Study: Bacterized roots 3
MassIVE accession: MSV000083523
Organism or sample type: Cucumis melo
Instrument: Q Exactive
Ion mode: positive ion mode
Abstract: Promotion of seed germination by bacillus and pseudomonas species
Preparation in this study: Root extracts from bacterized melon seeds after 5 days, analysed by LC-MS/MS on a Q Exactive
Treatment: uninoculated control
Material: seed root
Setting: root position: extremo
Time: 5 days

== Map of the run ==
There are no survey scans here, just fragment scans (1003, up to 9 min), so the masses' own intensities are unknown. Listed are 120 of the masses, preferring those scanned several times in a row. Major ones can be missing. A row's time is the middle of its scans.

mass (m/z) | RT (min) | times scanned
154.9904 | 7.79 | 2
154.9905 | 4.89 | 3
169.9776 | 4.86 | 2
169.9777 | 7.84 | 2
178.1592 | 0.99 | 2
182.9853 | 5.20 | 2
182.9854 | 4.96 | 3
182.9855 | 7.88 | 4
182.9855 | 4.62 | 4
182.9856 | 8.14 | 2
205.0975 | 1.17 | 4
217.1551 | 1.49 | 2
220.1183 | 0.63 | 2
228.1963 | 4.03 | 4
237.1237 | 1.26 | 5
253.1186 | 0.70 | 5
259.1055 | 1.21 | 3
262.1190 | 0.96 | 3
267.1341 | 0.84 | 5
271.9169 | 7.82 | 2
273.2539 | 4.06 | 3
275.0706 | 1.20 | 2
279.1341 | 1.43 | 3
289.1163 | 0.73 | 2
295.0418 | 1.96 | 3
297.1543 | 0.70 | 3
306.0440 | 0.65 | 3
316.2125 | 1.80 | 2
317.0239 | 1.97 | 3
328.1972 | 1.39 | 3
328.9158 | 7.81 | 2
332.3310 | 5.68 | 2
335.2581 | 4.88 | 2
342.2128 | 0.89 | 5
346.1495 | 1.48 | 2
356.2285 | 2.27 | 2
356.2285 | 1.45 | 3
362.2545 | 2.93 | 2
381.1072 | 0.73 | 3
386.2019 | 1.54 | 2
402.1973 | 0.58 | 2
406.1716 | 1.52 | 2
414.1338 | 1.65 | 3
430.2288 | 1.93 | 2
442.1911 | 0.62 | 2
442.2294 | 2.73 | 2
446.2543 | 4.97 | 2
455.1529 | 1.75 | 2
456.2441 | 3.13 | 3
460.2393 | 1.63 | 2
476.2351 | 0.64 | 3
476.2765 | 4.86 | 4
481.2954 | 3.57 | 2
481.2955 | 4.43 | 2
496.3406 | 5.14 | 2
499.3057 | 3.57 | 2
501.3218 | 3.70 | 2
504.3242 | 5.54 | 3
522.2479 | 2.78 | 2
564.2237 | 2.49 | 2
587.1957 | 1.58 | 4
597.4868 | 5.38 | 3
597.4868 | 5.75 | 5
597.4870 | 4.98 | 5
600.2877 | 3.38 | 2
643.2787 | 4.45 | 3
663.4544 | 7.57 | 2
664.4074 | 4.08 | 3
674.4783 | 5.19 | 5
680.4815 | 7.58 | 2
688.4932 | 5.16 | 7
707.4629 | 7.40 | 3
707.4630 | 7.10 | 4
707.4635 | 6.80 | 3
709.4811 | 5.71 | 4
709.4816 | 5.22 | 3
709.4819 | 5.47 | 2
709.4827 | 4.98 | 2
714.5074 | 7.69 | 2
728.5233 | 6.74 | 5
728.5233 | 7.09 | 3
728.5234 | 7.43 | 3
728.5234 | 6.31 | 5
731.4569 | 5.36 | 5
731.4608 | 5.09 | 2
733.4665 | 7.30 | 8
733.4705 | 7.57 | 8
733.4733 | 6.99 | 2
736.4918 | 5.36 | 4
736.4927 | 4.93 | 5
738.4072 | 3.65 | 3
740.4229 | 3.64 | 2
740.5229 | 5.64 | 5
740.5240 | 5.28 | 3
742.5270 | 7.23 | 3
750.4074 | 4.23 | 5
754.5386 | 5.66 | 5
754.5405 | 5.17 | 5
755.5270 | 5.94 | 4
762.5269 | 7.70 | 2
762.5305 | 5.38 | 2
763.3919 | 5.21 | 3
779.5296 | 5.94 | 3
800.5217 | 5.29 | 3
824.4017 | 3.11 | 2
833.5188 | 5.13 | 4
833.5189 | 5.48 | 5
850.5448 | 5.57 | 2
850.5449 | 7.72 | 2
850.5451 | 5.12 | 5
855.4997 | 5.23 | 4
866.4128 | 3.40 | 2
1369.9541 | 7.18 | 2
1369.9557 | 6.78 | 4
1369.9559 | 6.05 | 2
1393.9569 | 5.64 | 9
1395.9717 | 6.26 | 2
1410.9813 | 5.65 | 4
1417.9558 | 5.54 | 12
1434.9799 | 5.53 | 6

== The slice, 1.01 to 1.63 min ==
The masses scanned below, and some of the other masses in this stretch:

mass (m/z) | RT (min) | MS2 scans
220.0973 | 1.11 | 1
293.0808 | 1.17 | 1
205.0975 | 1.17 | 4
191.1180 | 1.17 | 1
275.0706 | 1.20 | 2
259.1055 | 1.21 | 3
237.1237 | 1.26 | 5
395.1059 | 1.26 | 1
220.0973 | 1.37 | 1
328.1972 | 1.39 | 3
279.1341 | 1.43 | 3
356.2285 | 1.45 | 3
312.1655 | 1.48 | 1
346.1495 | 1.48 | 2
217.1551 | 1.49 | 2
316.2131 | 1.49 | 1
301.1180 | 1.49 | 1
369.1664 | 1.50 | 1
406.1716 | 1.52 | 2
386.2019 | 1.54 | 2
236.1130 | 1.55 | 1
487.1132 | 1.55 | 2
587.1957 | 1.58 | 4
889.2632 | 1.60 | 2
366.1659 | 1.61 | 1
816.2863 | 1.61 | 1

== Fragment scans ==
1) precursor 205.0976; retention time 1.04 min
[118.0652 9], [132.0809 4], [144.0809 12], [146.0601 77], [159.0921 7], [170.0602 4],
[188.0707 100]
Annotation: [M+H]+ of Tryptophan (C11H12N2O2); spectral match. NC(Cc1c[nH]c2ccccc12)C(=O)O Ambiguous: O=C(O)CNCc1c[nH]c2ccccc12 fits too.
Assigned peaks:
- 118.0652: C8H8N+
- 132.0809: C9H10N+
- 144.0809: C10H10N+
- 146.0601: C9H8NO+
- 159.0921: C10H11N2+
- 170.0602: C11H8NO+
- 188.0707: C11H10NO2+

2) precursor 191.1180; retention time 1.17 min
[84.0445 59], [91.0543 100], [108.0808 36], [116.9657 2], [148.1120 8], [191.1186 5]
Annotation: C11H15N2O+; most likely C11H14N2O as [M+H]+. No structure assigned.
Assigned peaks:
- 84.0445: C4H6NO+
- 91.0543: C7H7+
- 108.0808: C7H10N+
- 148.1120: C10H14N+
- 191.1186: C11H15N2O+ precursor

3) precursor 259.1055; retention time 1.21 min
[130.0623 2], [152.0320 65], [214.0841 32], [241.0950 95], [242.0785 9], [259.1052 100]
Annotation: C12H16N2NaO3+; most likely C12H16N2O3 as [M+Na]+. No structure assigned.
Ranked candidates for C12H16N2O3 [M+Na]+:
- 2-amino-5-(benzylamino)-5-oxopentanoic acid, NC(CCC(=O)NCc1ccccc1)C(=O)O (in silico), p=0.13
- 2-amino-5-(4-methylanilino)-5-oxopentanoic acid, Cc1ccc(NC(=O)CCC(N)C(=O)O)cc1, p=0.12
- something else, p=0.75
Assigned peaks:
- 152.0320: C5H7NNaO3+
- 214.0841: C11H13NNaO2+
- 241.0950: C12H14N2NaO2+
- 242.0785: C12H13NNaO3+
- 259.1052: C12H16N2NaO3+ precursor

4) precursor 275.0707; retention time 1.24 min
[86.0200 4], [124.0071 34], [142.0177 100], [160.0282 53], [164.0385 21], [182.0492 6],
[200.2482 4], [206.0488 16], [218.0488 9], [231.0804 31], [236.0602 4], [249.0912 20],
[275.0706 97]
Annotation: Likely calcium adduct ion: CaC12H15N2O3+.

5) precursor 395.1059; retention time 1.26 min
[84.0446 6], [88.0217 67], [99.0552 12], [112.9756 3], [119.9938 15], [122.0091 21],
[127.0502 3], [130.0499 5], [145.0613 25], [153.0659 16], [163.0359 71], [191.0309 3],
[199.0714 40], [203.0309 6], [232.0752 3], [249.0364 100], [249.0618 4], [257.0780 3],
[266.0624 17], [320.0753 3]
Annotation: Precursor loses C5H7NO3 to 266.0624. By mass alone: 153.0659 C7H9N2O2+, 145.0613 C5H9N2O3+, 99.0552 C4H7N2O+, 84.0446 C4H6NO+. Tentative formulas, best first: C13H23N4O6S2+ 0.20.

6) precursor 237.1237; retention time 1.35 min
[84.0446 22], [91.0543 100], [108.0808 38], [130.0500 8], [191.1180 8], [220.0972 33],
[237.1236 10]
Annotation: Elutes with scan 3, and the two masses fit one molecule, C12H16N2O3, as [M+Na]+ there and [M+H]+ here. That would make the ion C12H17N2O3+.
Ranked candidates for C12H16N2O3 [M+H]+:
- 2-amino-5-(benzylamino)-5-oxopentanoic acid, NC(CCC(=O)NCc1ccccc1)C(=O)O (in silico), p=0.22
- something else, p=0.78
Assigned peaks:
- 84.0446: C4H6NO+
- 91.0543: C7H7+
- 108.0808: C7H10N+
- 130.0500: C5H8NO3+
- 191.1180: C11H15N2O+
- 220.0972: C12H14NO3+
- 237.1236: C12H17N2O3+ precursor

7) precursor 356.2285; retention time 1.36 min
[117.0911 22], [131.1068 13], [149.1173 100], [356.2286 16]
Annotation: Tentative formulas, best first: C15H34NO8+ 0.73. The first would be C15H30O8 as [M+NH4]+. Assuming C15H34NO8+: peaks explained: 149.1173 C7H17O3+, 131.1068 C7H15O2+, 117.0911 C6H13O2+.

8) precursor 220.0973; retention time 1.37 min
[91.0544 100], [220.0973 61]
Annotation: The ion is C12H14NO3+. This scan alone may not settle the call.
Assigned peaks:
- 91.0544: C7H7+
- 220.0973: C12H14NO3+ precursor

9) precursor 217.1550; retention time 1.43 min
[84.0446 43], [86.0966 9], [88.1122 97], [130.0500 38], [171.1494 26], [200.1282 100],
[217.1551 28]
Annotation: C10H21N2O3+; most likely C10H20N2O3 as [M+H]+. No structure assigned.
Ranked candidates for C10H20N2O3 [M+H]+:
- 2-amino-5-oxo-5-(pentylamino)pentanoic acid, CCCCCNC(=O)CCC(N)C(=O)O, p=0.17
- CC(C)CCNC(=O)CCC(N)C(=O)O (in silico), p=0.08
- 2-amino-5-(2-methylbutylamino)-5-oxopentanoic acid, CCC(C)CNC(=O)CCC(N)C(=O)O (in silico), p=0.05
- something else, p=0.70
Assigned peaks:
- 84.0446: C4H6NO+
- 86.0966: C5H12N+
- 88.1122: C5H14N+
- 130.0500: C5H8NO3+
- 171.1494: C9H19N2O+
- 200.1282: C10H18NO3+
- 217.1551: C10H21N2O3+ precursor

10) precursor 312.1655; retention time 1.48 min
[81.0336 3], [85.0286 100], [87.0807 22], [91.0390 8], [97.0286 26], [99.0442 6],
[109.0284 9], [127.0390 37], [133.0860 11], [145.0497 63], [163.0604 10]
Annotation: C12H26NO8+; most likely C12H22O8 as [M+NH4]+. No structure assigned.
Assigned peaks:
- 85.0286: C4H5O2+
- 87.0807: C5H11O+
- 91.0390: C3H7O3+
- 97.0286: C5H5O2+
- 99.0442: C5H7O2+
- 109.0284: C6H5O2+
- 127.0390: C6H7O3+
- 133.0860: C6H13O3+
- 145.0497: C6H9O4+
- 163.0604: C6H11O5+

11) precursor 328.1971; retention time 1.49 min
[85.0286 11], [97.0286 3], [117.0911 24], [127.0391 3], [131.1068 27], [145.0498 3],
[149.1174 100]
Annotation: C13H30NO8+; most likely C13H26O8 as [M+NH4]+. No structure assigned.
Assigned peaks:
- 85.0286: C4H5O2+
- 117.0911: C6H13O2+
- 131.1068: C7H15O2+
- 149.1174: C7H17O3+

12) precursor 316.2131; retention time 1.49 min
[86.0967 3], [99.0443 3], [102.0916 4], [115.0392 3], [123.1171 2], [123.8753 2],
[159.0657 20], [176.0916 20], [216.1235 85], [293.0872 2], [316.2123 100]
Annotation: Tentatively COC(=O)CCC(=O)OCCN1C(C)(C)CC(O)CC1(C)C (C16H29NO5, [M+H]+).
Ranked candidates for C16H29NO5 [M+H]+:
- COC(=O)CCC(=O)OCCN1C(C)(C)CC(O)CC1(C)C, p=0.65
- C=C(CC(=O)OC)OOCCN1C(C)(C)CC(O)CC1(C)C, p=0.06
- COC(=O)CCC(=O)OCCN1C(C)(C)CCC(O)C1(C)C, p=0.03
- something else, p=0.26
Assigned peaks:
- 86.0967: C5H12N+
- 102.0916: C5H12NO+
- 159.0657: C7H11O4+
- 176.0916: C7H14NO4+
- 216.1235: C10H18NO4+
- 316.2123: C16H30NO5+ precursor

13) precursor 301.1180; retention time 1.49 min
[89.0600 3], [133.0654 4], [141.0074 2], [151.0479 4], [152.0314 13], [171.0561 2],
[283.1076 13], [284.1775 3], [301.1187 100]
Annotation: Precursor loses H2O to 283.1076. By mass alone: 89.0600 C4H9O2+. Commonly read as 89.0600 (polyethylene glycol unit), though other structures fit.

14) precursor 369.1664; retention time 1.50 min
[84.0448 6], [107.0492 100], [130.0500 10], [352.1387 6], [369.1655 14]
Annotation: Tentative composition C17H25N2O7+.
Assigned peaks:
- 84.0448: C4H6NO+
- 107.0492: C7H7O+
- 130.0500: C5H8NO3+
- 352.1387: C17H22NO7+
- 369.1655: C17H25N2O7+ precursor

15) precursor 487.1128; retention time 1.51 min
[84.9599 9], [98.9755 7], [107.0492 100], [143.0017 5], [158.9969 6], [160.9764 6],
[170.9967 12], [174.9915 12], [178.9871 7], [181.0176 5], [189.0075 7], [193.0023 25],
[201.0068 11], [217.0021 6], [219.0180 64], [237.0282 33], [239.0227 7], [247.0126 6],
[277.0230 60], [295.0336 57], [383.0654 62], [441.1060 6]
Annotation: By mass alone: 107.0492 C7H7O+. Tentative formulas, best first: C18H23N4O10S+ 0.19.

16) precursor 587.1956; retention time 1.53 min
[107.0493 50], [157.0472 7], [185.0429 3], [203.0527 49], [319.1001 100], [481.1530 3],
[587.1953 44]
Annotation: C24H36NaO15+; most likely C24H36O15 as [M+Na]+. No structure assigned.
Ranked candidates for C24H36O15 [M+Na]+:
- CC(C)(OC1OC(CO)C(O)C(O)C1O)C(O)C(=O)OCc1ccc(OC2OC(CO)C(O)C(O)C2O)cc1, p=0.45
- CC(C)(O)C(OC1OC(CO)C(O)C(O)C1O)C(=O)OCc1ccc(OC2OC(CO)C(O)C(O)C2O)cc1 (in silico), p=0.03
- something else, p=0.52
Assigned peaks:
- 107.0493: C7H7O+
- 157.0472: C5H10NaO4+
- 203.0527: C6H12NaO6+
- 319.1001: C11H20NaO9+
- 587.1953: C24H36NaO15+ precursor

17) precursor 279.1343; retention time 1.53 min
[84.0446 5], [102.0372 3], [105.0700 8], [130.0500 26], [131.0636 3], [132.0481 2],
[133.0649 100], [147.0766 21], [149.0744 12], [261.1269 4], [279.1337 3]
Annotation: C14H19N2O4+; most likely C14H18N2O4 as [M+H]+. No structure assigned.
Ranked candidates for C14H18N2O4 [M+H]+:
- NC(=O)CCC(NCC=Cc1ccc(O)cc1)C(=O)O (in silico), p=0.08
- NC(CCC(=O)NC1CCOc2ccccc21)C(=O)O (in silico), p=0.05
- something else, p=0.87
Assigned peaks:
- 84.0446: C4H6NO+
- 105.0700: C8H9+
- 130.0500: C5H8NO3+
- 133.0649: C9H9O+
- 147.0766: C5H11N2O3+
- 279.1337: C14H19N2O4+ precursor

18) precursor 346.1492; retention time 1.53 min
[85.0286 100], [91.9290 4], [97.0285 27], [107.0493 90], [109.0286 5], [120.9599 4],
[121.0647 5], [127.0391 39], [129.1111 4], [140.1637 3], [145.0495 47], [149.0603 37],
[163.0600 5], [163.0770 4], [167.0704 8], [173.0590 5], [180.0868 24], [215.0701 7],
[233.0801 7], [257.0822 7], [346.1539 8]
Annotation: The ion is C15H24NO8+.
Assigned peaks:
- 85.0286: C4H5O2+
- 97.0285: C5H5O2+
- 107.0493: C7H7O+
- 109.0286: C6H5O2+
- 121.0647: C8H9O+
- 127.0391: C6H7O3+
- 145.0495: C6H9O4+
- 149.0603: C9H9O2+
- 163.0600: C6H11O5+
- 167.0704: C9H11O3+
- 173.0590: C11H9O2+
- 180.0868: C6H14NO5+
- 215.0701: C13H11O3+
- 233.0801: C13H13O4+
- 257.0822: C15H13O4+
- 346.1539: C15H24NO8+ precursor

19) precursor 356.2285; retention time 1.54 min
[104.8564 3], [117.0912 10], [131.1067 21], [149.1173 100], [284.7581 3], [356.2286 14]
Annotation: Tentative formulas, best first: C15H34NO8+ 0.66. The first would be C15H30O8 as [M+NH4]+. Assuming C15H34NO8+: fragment formulas: 149.1173 C7H17O3+, 131.1067 C7H15O2+, 117.0912 C6H13O2+.

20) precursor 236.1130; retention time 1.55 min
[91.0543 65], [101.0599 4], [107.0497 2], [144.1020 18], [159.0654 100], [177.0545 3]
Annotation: Tentatively triacetin, CC(=O)OCC(COC(C)=O)OC(C)=O (C9H14O6, [M+NH4]+).
Ranked candidates for C9H14O6 [M+NH4]+:
- triacetin, CC(=O)OCC(COC(C)=O)OC(C)=O, p=0.63
- 1,1-diacetyloxypropan-2-yl acetate, CC(=O)OC(C)C(OC(C)=O)OC(C)=O, p=0.04
- something else, p=0.33
Assigned peaks:
- 91.0543: C7H7+
- 159.0654: C7H11O4+

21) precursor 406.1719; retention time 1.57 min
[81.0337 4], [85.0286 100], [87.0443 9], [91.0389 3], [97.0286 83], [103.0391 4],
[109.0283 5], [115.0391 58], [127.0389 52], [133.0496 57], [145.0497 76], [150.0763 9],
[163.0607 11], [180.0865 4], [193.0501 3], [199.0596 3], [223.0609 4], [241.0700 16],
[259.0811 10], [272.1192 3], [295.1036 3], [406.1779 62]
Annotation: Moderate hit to Phenyl 6-O-[(2R,3R,4R)-3,4-dihydroxy-4-(hydroxymethyl)tetrahydro-2-furanyl]-beta-D-glucopyranoside, OCC1(O)COC(OCC2OC(Oc3ccccc3)C(O)C(O)C2O)C1O; C17H24O10 as [M+NH4]+. The formula is firmer than the structure.
Assigned peaks:
- 85.0286: C4H5O2+
- 87.0443: C4H7O2+
- 97.0286: C5H5O2+
- 109.0283: C6H5O2+
- 115.0391: C5H7O3+
- 127.0389: C6H7O3+
- 133.0496: C5H9O4+
- 145.0497: C6H9O4+
- 150.0763: C5H12NO4+
- 163.0607: C6H11O5+
- 199.0596: C9H11O5+
- 223.0609: C11H11O5+
- 241.0700: C11H13O6+
- 259.0811: C11H15O7+

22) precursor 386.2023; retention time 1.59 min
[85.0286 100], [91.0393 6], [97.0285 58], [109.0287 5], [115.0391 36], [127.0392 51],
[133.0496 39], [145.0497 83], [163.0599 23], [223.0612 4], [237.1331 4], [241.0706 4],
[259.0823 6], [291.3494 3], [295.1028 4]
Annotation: C15H32NO10+; most likely C15H28O10 as [M+NH4]+. No structure assigned.
Ranked candidates for C15H28O10 [M+NH4]+:
- CCCCOC1OC(COC2OCC(O)C(O)C2O)C(O)C(O)C1O (in silico), p=0.07
- CCC(C)OC1OC(COC2OCC(O)C(O)C2O)C(O)C(O)C1O (in silico), p=0.05
- CC(C)COC1OC(COC2OCC(O)C(O)C2O)C(O)C(O)C1O (in silico), p=0.04
- something else, p=0.84
Assigned peaks:
- 85.0286: C4H5O2+
- 91.0393: C3H7O3+
- 97.0285: C5H5O2+
- 109.0287: C6H5O2+
- 115.0391: C5H7O3+
- 127.0392: C6H7O3+
- 133.0496: C5H9O4+
- 145.0497: C6H9O4+
- 163.0599: C6H11O5+

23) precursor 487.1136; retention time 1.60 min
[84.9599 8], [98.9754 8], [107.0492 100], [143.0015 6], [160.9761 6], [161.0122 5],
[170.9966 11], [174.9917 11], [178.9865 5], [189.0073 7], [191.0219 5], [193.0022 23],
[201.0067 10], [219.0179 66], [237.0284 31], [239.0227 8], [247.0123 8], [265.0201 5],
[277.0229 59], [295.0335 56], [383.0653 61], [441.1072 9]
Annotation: By mass alone: 107.0492 C7H7O+. Tentative formulas, best first: C18H23N4O10S+ 0.41.

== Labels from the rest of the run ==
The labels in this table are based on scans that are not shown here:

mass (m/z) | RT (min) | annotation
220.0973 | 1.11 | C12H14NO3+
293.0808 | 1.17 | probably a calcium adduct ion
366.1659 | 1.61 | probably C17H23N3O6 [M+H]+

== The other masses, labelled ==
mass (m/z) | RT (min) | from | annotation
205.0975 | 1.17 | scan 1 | putatively Tryptophan or an isomer, C11H12N2O2 [M+H]+
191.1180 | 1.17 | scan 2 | probably C11H14N2O [M+H]+
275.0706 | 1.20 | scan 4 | probably a calcium adduct ion
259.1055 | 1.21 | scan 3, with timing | probably [M+Na]+ of the molecule that gives 237.1237 (C12H16N2O3)
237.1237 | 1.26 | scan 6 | probably C12H16N2O3 [M+H]+
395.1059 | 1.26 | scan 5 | unlabelled
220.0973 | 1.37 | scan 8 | probably C12H14NO3+
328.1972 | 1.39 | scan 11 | probably C13H26O8 [M+NH4]+
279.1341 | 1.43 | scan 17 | probably C14H18N2O4 [M+H]+
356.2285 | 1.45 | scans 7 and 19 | unlabelled
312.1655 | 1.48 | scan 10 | probably C12H22O8 [M+NH4]+
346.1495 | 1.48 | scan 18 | C15H24NO8+
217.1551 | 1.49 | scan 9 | probably C10H20N2O3 [M+H]+
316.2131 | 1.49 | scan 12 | tentatively COC(=O)CCC(=O)OCCN1C(C)(C)CC(O)CC1(C)C, C16H29NO5 [M+H]+, usually a lab contaminant
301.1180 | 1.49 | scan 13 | unlabelled
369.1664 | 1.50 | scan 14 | tentatively C17H25N2O7+
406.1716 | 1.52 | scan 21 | tentatively Phenyl 6-O-[(2R,3R,4R)-3,4-dihydroxy-4-(hydroxymethyl)tetrahydro-2-furanyl]-beta-D-glucopyranoside or an isomer, C17H24O10 [M+NH4]+
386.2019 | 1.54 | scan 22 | probably C15H28O10 [M+NH4]+
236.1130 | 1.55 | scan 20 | tentatively triacetin, C9H14O6 [M+NH4]+
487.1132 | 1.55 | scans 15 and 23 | unlabelled
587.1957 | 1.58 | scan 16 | probably C24H36O15 [M+Na]+
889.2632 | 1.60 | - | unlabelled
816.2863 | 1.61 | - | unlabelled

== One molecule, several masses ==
- At 1.26 min, 2 masses probably come from one molecule, C12H16N2O3: 237.1237 [M+H]+ and 259.1055 [M+Na]+.